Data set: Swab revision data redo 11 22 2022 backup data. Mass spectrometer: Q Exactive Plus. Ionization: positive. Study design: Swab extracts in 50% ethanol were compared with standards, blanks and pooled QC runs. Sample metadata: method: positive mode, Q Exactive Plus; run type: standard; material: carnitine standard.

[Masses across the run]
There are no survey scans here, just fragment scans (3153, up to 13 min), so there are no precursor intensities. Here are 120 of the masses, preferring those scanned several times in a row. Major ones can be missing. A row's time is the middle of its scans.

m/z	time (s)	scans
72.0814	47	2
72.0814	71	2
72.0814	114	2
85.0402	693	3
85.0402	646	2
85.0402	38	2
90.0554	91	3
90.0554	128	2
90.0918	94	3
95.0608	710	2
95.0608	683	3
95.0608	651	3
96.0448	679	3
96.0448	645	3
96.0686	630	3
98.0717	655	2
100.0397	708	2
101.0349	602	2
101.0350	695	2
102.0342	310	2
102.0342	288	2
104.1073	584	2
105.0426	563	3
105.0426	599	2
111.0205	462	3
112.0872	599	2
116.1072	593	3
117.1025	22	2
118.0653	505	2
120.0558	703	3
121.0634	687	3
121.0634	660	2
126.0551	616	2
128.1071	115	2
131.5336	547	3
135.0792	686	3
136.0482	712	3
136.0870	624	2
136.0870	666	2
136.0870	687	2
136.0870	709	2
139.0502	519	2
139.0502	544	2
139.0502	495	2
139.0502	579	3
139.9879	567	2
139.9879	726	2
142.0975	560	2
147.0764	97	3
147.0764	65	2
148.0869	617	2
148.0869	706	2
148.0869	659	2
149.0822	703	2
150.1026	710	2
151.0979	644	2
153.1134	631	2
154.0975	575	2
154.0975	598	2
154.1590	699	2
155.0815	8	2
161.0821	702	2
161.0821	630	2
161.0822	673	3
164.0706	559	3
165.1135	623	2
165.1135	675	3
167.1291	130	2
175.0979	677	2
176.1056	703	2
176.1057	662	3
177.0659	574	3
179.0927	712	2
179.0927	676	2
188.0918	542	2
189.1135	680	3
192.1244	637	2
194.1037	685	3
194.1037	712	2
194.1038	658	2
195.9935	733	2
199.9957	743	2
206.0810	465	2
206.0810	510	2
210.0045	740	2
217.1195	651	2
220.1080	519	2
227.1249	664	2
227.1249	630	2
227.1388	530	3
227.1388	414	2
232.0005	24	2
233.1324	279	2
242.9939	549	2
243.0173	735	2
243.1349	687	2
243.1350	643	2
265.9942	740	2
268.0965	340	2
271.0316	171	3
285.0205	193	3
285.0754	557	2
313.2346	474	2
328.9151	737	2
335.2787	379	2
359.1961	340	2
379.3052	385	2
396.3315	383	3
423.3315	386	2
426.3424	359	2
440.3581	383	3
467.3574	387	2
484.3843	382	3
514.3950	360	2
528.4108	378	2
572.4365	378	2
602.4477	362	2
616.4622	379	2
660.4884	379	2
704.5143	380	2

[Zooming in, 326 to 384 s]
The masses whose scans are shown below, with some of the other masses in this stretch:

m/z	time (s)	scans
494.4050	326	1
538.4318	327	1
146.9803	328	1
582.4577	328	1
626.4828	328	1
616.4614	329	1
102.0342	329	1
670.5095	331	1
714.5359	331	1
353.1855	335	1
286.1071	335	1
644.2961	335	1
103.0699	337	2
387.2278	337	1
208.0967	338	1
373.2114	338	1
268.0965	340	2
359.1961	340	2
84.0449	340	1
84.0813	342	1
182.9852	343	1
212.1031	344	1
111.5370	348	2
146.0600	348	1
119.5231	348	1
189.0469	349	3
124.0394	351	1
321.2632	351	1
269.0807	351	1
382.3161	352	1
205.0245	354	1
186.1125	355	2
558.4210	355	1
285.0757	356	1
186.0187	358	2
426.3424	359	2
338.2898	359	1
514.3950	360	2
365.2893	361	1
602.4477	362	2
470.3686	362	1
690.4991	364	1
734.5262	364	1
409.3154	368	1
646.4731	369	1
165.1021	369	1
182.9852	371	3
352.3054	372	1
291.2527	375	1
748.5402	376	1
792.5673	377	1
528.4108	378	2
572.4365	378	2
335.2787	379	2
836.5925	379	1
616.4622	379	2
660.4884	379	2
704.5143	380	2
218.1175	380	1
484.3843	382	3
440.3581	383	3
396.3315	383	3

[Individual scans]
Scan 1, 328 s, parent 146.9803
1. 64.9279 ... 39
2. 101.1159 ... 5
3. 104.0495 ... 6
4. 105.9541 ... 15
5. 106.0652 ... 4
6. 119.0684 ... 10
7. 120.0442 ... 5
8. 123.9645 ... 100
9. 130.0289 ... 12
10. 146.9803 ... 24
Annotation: Reads as inorganic or metal-containing ion. Estimated probability 0.80.

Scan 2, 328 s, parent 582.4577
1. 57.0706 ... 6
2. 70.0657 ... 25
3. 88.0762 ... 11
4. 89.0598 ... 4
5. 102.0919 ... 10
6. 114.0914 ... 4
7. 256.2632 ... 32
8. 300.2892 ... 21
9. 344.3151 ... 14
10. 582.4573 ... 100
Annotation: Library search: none. Ranked ion formulas (unconfirmed): C30H64NO9+, score 0.63. Under C30H64NO9+: assigned ions: 344.3151 C20H42NO3+, 300.2892 C18H38NO2+, 256.2632 C16H34NO+, 89.0598 C4H9O2+, 57.0706 C4H9+.

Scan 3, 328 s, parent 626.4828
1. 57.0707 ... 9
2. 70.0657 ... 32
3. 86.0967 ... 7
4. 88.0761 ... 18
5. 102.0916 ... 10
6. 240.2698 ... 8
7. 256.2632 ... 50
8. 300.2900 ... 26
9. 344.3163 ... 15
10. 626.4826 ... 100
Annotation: Ion formula probably C32H68NO10+. Estimated probability 0.52.
Ranked candidates for C32H67NO10 [M+H]+: CCCCCCCCCCCCNCCOCCOCCOCCOCCOCCOCCOCCOCCOCCO, p=0.45; none of these, p=0.55
Peak assignments: 626.4826 = C32H68NO10+ (precursor); 344.3163 = C20H42NO3+; 300.2900 = C18H38NO2+; 256.2632 = C16H34NO+; 240.2698 = C16H34N+; 102.0916 = C5H12NO+; 88.0761 = C4H10NO+; 86.0967 = C5H12N+; 70.0657 = C4H8N+; 57.0707 = C4H9+

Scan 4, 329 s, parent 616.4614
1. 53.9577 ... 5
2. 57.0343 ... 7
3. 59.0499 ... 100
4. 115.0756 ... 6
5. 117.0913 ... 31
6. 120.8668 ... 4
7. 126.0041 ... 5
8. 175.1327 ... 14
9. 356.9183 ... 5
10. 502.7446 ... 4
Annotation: [M+NH4]+ of C30H62O11, probably PPG (10), CC(O)COC(C)COC(C)COC(C)COC(C)COC(C)COC(C)COC(C)COC(C)COC(C)CO. Estimated probability 0.80.
Ranked candidates for C30H62O11 [M+NH4]+: PPG (10), CC(O)COC(C)COC(C)COC(C)COC(C)COC(C)COC(C)COC(C)COC(C)COC(C)CO, p=0.80; CC(O)COC(C)COC(C)COC(C)COC(C)COCC(C)OCC(C)OCC(C)OCC(C)OCC(C)O, p=0.06; none of these, p=0.14
Peak assignments: 175.1327 = C9H19O3+; 117.0913 = C6H13O2+; 115.0756 = C6H11O2+; 59.0499 = C3H7O+; 57.0343 = C3H5O+

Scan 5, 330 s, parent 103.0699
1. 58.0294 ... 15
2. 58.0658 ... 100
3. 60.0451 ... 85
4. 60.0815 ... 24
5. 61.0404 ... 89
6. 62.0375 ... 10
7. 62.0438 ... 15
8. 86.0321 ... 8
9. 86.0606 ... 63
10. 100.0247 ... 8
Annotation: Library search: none. No confident formula.

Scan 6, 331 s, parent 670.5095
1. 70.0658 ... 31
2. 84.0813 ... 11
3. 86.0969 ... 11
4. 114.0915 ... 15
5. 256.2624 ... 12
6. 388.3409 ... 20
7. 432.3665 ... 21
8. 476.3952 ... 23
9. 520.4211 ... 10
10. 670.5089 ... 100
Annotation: Ion formula probably C34H72NO11+. This spectrum alone may not be enough to confirm it. Estimated probability 0.52.
Peak assignments: 670.5089 = C34H72NO11+ (precursor); 520.4211 = C28H58NO7+; 476.3952 = C26H54NO6+; 388.3409 = C22H46NO4+

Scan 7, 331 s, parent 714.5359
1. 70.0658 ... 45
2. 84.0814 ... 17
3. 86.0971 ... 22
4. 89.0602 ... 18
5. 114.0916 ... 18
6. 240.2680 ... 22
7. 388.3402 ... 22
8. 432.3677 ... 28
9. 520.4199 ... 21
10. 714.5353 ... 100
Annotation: Ion formula probably C36H76NO12+. Estimated probability 0.61.
Ranked candidates for C36H75NO12 [M+H]+: CCCCCCCCCCCCN(CCOCCOCCOCCOCCOCCO)CCOCCOCCOCCOCCOCCO (in silico), p=0.16; none of these, p=0.84
Peak assignments: 714.5353 = C36H76NO12+ (precursor); 520.4199 = C28H58NO7+; 432.3677 = C24H50NO5+; 240.2680 = C16H34N+; 114.0916 = C6H12NO+; 89.0602 = C4H9O2+; 86.0971 = C5H12N+; 84.0814 = C5H10N+; 70.0658 = C4H8N+

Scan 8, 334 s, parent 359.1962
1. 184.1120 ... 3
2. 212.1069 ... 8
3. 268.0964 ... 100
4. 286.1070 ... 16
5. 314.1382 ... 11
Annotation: Ion formula probably C20H27N2O4+. Much of the strong signal is not assigned to this ion.

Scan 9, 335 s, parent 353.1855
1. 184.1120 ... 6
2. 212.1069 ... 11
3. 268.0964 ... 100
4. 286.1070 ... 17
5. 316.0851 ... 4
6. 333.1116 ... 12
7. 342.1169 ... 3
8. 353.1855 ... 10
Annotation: [M+H]+ of C21H24N2O3, probably O=C(c1cc2cc3c4c(c2oc1=O)CCCN4CCC3)N1CCCCC1. Estimated probability 0.74. Likely class: Coumarins and derivatives.
Ranked candidates for C21H24N2O3 [M+H]+: O=C(c1cc2cc3c4c(c2oc1=O)CCCN4CCC3)N1CCCCC1, p=0.74; none of these, p=0.26
Peak assignments: 353.1855 = C21H25N2O3+ (precursor); 268.0964 = C16H14NO3+ (C5H11N lost); 212.1069 = C14H14NO+; 184.1120 = C13H14N+

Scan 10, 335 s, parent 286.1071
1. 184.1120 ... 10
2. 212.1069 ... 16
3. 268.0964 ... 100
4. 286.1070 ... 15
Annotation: [M+H]+ of C16H15NO4, probably Coumarin 343, O=C(O)c1cc2cc3c4c(c2oc1=O)CCCN4CCC3. Estimated probability 0.81.
Ranked candidates for C16H15NO4 [M+H]+: Coumarin 343, O=C(O)c1cc2cc3c4c(c2oc1=O)CCCN4CCC3, p=0.81; none of these, p=0.19
Peak assignments: 286.1070 = C16H16NO4+ (precursor); 268.0964 = C16H14NO3+ (H2O lost); 212.1069 = C14H14NO+ (C2H2O3 lost); 184.1120 = C13H14N+

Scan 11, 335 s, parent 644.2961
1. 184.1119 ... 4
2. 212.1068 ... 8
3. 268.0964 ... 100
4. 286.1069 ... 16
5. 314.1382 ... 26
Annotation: [2M+NH4]+ of C18H19NO4, probably Coumarin 314, CCOC(=O)c1cc2cc3c4c(c2oc1=O)CCCN4CCC3. Another ion of the same compound would help confirm this. Estimated probability 0.84.
Peak assignments: 314.1382 = C18H20NO4+; 286.1069 = C16H16NO4+; 268.0964 = C16H14NO3+; 212.1068 = C14H14NO+

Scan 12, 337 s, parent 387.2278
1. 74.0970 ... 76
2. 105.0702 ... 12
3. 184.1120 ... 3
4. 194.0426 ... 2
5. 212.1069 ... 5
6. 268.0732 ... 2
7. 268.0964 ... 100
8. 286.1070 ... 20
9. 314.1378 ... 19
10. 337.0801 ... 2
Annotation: Likely formula C22H30N2O4 ([M+H]+, ion C22H31N2O4+). Estimated probability 0.87.
Peak assignments: 314.1378 = C18H20NO4+ (C4H11N lost); 286.1070 = C16H16NO4+; 212.1069 = C14H14NO+; 105.0702 = C8H9+; 74.0970 = C4H12N+

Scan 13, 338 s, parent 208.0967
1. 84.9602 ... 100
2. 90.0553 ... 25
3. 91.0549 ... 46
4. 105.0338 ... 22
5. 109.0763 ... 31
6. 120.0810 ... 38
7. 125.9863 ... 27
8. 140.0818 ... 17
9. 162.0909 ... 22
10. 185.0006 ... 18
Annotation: Likely formula C11H13NO3 ([M+H]+, ion C11H14NO3+).

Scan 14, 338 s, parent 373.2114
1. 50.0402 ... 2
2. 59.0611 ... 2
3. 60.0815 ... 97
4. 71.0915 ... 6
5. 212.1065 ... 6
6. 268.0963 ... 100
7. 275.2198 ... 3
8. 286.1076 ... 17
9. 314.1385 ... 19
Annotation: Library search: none. Ranked ion formulas (unconfirmed): C21H29N2O4+, score 0.41. Precursor loses C3H9N to 314.1385. Low-mass fragments fit 60.0815 C3H10N+.

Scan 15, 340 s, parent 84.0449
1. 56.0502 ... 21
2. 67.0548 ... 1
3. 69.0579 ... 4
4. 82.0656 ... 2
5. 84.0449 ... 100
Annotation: Likely formula C4H5NO ([M+H]+, ion C4H6NO+). Estimated probability 0.80.
Peak assignments: 84.0449 = C4H6NO+ (precursor); 56.0502 = C3H6N+ (CO lost)

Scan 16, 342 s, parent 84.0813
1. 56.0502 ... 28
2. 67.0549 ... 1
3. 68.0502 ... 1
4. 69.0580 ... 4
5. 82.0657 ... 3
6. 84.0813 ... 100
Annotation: Likely formula C5H9N ([M+H]+, ion C5H10N+). Estimated probability 0.73.
Ranked candidates for C5H9N [M+H]+: Pentanenitrile, CCCCC#N, p=0.13; N-ethylcyclopropen-1-amine, CCNC1=CC1, p=0.04; none of these, p=0.83
Peak assignments: 84.0813 = C5H10N+ (precursor); 56.0502 = C3H6N+ (C2H4 lost)

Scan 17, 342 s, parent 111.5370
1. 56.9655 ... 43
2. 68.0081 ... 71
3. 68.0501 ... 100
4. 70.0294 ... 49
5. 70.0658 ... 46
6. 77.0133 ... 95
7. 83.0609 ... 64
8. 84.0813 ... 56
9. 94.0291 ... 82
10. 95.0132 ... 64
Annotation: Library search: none. No confident formula.

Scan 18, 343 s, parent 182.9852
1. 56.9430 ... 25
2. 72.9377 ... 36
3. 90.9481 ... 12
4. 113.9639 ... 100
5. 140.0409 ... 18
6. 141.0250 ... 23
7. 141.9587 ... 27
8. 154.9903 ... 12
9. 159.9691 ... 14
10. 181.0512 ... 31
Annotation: Probably not a sample metabolite as such: iron adduct ion, FeC5H7N2O2+. Estimated probability 0.91.

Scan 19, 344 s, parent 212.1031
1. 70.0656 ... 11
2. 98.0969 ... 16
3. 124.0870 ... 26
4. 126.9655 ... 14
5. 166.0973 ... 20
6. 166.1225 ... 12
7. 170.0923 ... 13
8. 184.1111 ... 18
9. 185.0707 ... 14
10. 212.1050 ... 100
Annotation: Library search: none. No confident formula. Precursor loses C2H2O to 170.0923, CH2O2 to 166.0973. Low-mass fragments fit 170.0923 C7H12N3O2+, 166.0973 C8H12N3O+, 124.0870 C6H10N3+, 98.0969 C6H12N+, 70.0656 C4H8N+. Often a marker: 70.0656 (proline immonium); isomers are possible.

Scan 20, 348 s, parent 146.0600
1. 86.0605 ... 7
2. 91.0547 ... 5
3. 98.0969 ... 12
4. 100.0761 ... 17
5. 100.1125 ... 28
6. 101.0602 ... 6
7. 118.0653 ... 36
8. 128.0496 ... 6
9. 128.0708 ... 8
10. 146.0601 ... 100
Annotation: Composition C9H8NO+; not identified further.

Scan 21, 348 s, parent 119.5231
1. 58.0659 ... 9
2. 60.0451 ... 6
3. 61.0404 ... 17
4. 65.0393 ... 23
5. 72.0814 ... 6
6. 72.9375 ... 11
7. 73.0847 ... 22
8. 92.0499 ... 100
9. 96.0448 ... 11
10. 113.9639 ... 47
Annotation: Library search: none. No confident formula.

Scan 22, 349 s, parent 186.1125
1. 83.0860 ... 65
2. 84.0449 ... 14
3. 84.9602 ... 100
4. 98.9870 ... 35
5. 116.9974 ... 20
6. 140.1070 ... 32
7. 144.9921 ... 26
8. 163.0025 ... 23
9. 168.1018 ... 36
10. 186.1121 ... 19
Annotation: Likely formula C9H15NO3 ([M+H]+, ion C9H16NO3+).

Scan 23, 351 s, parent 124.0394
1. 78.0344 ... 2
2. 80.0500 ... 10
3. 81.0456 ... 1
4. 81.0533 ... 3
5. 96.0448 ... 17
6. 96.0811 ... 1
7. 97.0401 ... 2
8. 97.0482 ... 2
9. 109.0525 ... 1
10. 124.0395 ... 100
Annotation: [M+H]+ of C6H5NO2, probably nicotinic acid, O=C(O)c1cccnc1. Estimated probability 0.87. Likely class: Pyridines and derivatives.
Ranked candidates for C6H5NO2 [M+H]+: nicotinic acid, O=C(O)c1cccnc1, p=0.87; none of these, p=0.13
Peak assignments: 124.0395 = C6H6NO2+ (precursor); 96.0448 = C5H6NO+ (CO lost); 80.0500 = C5H6N+ (CO2 lost); 78.0344 = C5H4N+ (CH2O2 lost)

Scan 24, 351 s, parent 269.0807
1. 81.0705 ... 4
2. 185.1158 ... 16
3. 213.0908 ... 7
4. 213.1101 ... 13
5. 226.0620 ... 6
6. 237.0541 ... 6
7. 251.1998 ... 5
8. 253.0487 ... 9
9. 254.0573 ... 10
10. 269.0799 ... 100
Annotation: Likely formula C16H12O4 ([M+H]+, ion C16H13O4+).

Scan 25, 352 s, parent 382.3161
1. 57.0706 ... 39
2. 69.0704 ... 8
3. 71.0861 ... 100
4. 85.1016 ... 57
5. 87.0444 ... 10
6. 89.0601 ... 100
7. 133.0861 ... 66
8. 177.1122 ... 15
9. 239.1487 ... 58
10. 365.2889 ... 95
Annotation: Tentatively 3,6,9,12,15-Pentaoxatetracosan-1-ol, CCCCCCCCCOCCOCCOCCOCCOCCO or a related isomer (C19H40O6, [M+NH4]+). Estimated probability 0.50. Likely class: Organooxygen compounds.
Ranked candidates for C19H40O6 [M+NH4]+: 3,6,9,12,15-Pentaoxatetracosan-1-ol, CCCCCCCCCOCCOCCOCCOCCOCCO, p=0.31; CC(C)CCCCCCOCCOCCOCCOCCOCCO, p=0.06; CCC(C)CCCCCOCCOCCOCCOCCOCCO, p=0.05; none of these, p=0.58
Peak assignments: 365.2889 = C19H41O6+ (NH3 lost); 239.1487 = C10H23O6+; 177.1122 = C8H17O4+; 133.0861 = C6H13O3+; 89.0601 = C4H9O2+; 87.0444 = C4H7O2+; 85.1016 = C6H13+; 71.0861 = C5H11+; 69.0704 = C5H9+; 57.0706 = C4H9+

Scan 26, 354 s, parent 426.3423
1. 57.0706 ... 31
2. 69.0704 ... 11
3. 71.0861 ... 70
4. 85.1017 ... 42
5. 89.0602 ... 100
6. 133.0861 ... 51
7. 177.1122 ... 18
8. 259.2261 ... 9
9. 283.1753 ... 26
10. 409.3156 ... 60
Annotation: Tentatively CCCCCCCCCOCCOCCOCCOCCOCCOCCO (C21H44O7, [M+NH4]+). Estimated probability 0.62. Likely class: Organooxygen compounds.
Ranked candidates for C21H44O7 [M+NH4]+: CCCCCCCCCOCCOCCOCCOCCOCCOCCO, p=0.62; none of these, p=0.38
Peak assignments: 409.3156 = C21H45O7+ (NH3 lost); 283.1753 = C12H27O7+; 177.1122 = C8H17O4+; 133.0861 = C6H13O3+; 89.0602 = C4H9O2+; 85.1017 = C6H13+; 71.0861 = C5H11+; 69.0704 = C5H9+; 57.0706 = C4H9+

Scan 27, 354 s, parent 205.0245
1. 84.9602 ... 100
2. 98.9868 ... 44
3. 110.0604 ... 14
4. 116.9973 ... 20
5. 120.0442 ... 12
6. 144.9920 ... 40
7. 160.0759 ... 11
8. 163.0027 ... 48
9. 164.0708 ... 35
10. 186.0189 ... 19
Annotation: Probably not a sample metabolite as such: calcium adduct ion, CaC3H9N4O4+. Estimated probability 0.78.

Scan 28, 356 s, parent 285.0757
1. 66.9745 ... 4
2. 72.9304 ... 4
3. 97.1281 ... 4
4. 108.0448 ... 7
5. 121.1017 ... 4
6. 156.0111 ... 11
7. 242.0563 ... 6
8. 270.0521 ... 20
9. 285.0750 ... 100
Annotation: Likely formula C16H12O5 ([M+H]+, ion C16H13O5+).

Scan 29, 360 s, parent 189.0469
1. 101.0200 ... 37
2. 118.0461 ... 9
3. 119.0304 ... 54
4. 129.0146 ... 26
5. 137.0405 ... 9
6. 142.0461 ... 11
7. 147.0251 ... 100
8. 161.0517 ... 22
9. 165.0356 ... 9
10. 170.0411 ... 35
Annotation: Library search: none. No confident formula. Precursor loses CO to 161.0517.

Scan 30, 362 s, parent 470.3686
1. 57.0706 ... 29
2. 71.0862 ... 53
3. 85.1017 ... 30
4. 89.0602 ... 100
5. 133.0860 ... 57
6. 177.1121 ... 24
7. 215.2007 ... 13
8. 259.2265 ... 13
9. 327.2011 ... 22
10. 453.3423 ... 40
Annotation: Tentatively CCCCCCCCCOCCOCCOCCOCCOCCOCCOCCO or a related isomer (C23H48O8, [M+NH4]+). Estimated probability 0.52. Likely class: Organooxygen compounds.
Ranked candidates for C23H48O8 [M+NH4]+: CCCCCCCCCOCCOCCOCCOCCOCCOCCOCCO, p=0.41; CCC(C)CCCCCOCCOCCOCCOCCOCCOCCOCCO (in silico), p=0.03; CC(C)CCCCCCOCCOCCOCCOCCOCCOCCOCCO (in silico), p=0.03; none of these, p=0.53
Peak assignments: 453.3423 = C23H49O8+ (NH3 lost); 327.2011 = C14H31O8+; 215.2007 = C13H27O2+; 177.1121 = C8H17O4+; 133.0860 = C6H13O3+; 89.0602 = C4H9O2+; 85.1017 = C6H13+; 71.0862 = C5H11+; 57.0706 = C4H9+

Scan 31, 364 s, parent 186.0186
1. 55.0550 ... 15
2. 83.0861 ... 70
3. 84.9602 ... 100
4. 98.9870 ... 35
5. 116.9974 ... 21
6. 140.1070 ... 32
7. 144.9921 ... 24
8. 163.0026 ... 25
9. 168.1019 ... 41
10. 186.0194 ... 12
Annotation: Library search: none. No confident formula.

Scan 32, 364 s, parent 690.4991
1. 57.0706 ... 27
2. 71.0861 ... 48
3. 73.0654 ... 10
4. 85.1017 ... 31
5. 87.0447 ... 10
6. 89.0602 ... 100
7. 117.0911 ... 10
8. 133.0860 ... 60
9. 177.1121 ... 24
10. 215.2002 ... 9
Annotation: Tentatively CCCCCCCCCOCCOCCOCCOCCOCCOCCOCCOCCOCCOCCOCCOCCO (C33H68O13, [M+NH4]+). Estimated probability 0.53. Likely class: Organooxygen compounds.
Ranked candidates for C33H68O13 [M+NH4]+: CCCCCCCCCOCCOCCOCCOCCOCCOCCOCCOCCOCCOCCOCCOCCO, p=0.53; none of these, p=0.47
Peak assignments: 215.2002 = C13H27O2+; 177.1121 = C8H17O4+; 133.0860 = C6H13O3+; 117.0911 = C6H13O2+; 89.0602 = C4H9O2+; 87.0447 = C4H7O2+; 85.1017 = C6H13+; 73.0654 = C4H9O+; 71.0861 = C5H11+; 57.0706 = C4H9+

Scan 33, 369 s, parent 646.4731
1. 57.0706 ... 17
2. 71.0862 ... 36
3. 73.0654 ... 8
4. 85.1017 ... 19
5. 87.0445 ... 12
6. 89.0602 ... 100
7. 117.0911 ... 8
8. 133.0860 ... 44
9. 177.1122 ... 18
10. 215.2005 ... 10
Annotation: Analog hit: Polidocanol | CCCCCCCCCCCCOCCOCCOCCOCCOCCOCCOCCOCCOCCO | [M+NH4]+ | delta +46.0055 | +CH2O2. Formula C31H64O12, [M+NH4]+. The formula is firmer than the structure.
Peak assignments: 215.2005 = C13H27O2+; 177.1122 = C8H17O4+; 133.0860 = C6H13O3+; 117.0911 = C6H13O2+; 89.0602 = C4H9O2+; 87.0445 = C4H7O2+; 85.1017 = C6H13+; 73.0654 = C4H9O+; 71.0862 = C5H11+; 57.0706 = C4H9+

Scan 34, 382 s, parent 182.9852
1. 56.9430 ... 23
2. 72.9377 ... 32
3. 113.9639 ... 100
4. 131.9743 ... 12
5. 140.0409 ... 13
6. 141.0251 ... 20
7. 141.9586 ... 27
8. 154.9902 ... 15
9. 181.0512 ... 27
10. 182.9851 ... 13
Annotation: Probably not a sample metabolite as such: iron adduct ion, FeC5H7N2O2+. Estimated probability 0.91.

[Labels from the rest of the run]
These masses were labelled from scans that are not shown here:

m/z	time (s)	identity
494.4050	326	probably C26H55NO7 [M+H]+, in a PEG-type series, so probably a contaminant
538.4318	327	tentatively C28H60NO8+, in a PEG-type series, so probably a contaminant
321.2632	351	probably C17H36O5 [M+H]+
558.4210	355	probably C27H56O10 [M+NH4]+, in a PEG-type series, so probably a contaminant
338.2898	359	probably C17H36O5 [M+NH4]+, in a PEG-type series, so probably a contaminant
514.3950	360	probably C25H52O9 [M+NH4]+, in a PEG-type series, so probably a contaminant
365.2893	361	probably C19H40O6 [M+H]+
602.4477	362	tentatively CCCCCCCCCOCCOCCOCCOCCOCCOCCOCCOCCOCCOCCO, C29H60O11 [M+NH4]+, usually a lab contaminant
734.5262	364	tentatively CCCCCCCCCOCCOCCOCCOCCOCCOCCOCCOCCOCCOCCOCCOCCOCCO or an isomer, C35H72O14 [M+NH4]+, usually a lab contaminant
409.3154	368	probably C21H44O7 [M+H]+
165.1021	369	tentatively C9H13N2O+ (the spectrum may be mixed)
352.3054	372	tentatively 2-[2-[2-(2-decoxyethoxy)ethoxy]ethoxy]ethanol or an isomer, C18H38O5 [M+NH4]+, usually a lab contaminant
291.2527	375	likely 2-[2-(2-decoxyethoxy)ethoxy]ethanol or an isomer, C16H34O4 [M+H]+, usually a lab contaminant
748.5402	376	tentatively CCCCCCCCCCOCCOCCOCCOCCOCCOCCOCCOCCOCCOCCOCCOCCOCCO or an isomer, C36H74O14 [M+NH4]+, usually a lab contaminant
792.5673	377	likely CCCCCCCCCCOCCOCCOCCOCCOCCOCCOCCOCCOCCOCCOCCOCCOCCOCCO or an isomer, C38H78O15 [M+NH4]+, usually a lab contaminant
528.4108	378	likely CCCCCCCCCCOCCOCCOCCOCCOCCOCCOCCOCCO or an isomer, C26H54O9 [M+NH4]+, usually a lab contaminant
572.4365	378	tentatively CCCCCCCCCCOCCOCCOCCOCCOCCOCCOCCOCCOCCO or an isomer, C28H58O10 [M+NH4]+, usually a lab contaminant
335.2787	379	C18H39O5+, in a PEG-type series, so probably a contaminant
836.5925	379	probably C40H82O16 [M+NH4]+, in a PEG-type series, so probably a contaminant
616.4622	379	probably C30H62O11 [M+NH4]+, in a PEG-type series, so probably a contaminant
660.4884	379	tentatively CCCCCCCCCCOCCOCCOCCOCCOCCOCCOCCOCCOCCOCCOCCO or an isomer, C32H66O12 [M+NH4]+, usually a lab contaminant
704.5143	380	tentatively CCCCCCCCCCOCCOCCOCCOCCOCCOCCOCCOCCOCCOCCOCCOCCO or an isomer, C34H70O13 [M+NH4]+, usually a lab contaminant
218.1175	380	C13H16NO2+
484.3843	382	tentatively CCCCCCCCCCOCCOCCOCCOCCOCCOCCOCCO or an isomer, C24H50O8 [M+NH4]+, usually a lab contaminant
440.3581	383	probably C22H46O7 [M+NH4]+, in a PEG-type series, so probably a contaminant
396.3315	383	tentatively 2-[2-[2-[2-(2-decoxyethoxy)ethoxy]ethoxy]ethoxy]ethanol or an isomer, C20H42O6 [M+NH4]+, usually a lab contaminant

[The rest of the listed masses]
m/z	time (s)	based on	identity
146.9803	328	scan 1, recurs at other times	probably an inorganic or metal-containing ion (perhaps background, or a peak's tail)
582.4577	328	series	probably an ethoxylated polymer, in a series 44.026 Da apart in neutral mass
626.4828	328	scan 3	tentatively C32H68NO10+, in a PEG-type series, so probably a contaminant
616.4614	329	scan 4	likely PPG (10), C30H62O11 [M+NH4]+, usually a lab contaminant
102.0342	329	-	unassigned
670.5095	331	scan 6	tentatively C34H72NO11+, in a PEG-type series, so probably a contaminant
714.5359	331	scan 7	tentatively C36H76NO12+, in a PEG-type series, so probably a contaminant
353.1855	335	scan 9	likely O=C(c1cc2cc3c4c(c2oc1=O)CCCN4CCC3)N1CCCCC1, C21H24N2O3 [M+H]+
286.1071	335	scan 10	likely Coumarin 343, C16H15NO4 [M+H]+, usually a lab contaminant
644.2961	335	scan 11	likely Coumarin 314, C18H19NO4 [2M+NH4]+, usually a lab contaminant
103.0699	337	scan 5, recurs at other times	unassigned (perhaps background, or a peak's tail)
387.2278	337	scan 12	probably C22H30N2O4 [M+H]+
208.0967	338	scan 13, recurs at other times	probably C11H13NO3 [M+H]+ (perhaps background, or a peak's tail)
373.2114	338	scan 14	unassigned
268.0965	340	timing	probably [M+H-H2O]+ of the molecule that gives 286.1071 (likely Coumarin 343), usually a lab contaminant
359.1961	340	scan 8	tentatively C20H27N2O4+ (the spectrum may be mixed)
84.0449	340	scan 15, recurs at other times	probably C4H5NO [M+H]+ (perhaps background, or a peak's tail)
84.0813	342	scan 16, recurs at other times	probably C5H9N [M+H]+ (perhaps background, or a peak's tail)
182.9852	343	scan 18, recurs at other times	probably an iron adduct ion (perhaps background, or a peak's tail)
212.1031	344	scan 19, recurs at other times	unassigned (perhaps background, or a peak's tail)
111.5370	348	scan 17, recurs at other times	unassigned (perhaps background, or a peak's tail)
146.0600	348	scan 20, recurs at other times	probably C9H8NO+ (perhaps background, or a peak's tail)
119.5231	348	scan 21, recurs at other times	unassigned (perhaps background, or a peak's tail)
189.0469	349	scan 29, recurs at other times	unassigned (perhaps background, or a peak's tail)
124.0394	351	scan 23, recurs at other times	likely nicotinic acid, C6H5NO2 [M+H]+ (perhaps background, or a peak's tail)
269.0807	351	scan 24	probably C16H12O4 [M+H]+
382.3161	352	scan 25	tentatively 3,6,9,12,15-Pentaoxatetracosan-1-ol or an isomer, C19H40O6 [M+NH4]+, usually a lab contaminant
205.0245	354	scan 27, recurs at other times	probably a calcium adduct ion (perhaps background, or a peak's tail)
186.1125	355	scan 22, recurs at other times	probably C9H15NO3 [M+H]+ (perhaps background, or a peak's tail)
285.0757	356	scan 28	probably C16H12O5 [M+H]+
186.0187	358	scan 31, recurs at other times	unassigned (perhaps background, or a peak's tail)
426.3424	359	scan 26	tentatively CCCCCCCCCOCCOCCOCCOCCOCCOCCO, C21H44O7 [M+NH4]+, usually a lab contaminant
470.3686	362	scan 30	tentatively CCCCCCCCCOCCOCCOCCOCCOCCOCCOCCO or an isomer, C23H48O8 [M+NH4]+, usually a lab contaminant
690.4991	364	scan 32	tentatively CCCCCCCCCOCCOCCOCCOCCOCCOCCOCCOCCOCCOCCOCCOCCO, C33H68O13 [M+NH4]+, usually a lab contaminant
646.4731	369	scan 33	probably C31H64O12 [M+NH4]+, in a PEG-type series, so probably a contaminant
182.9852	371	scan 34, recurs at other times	probably an iron adduct ion (perhaps background, or a peak's tail)

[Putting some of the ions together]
- At 335 s, 2 masses probably come from one molecule, likely Coumarin 343 (C16H15NO4), usually a lab contaminant: 286.1071 [M+H]+ and 268.0965 [M+H-H2O]+.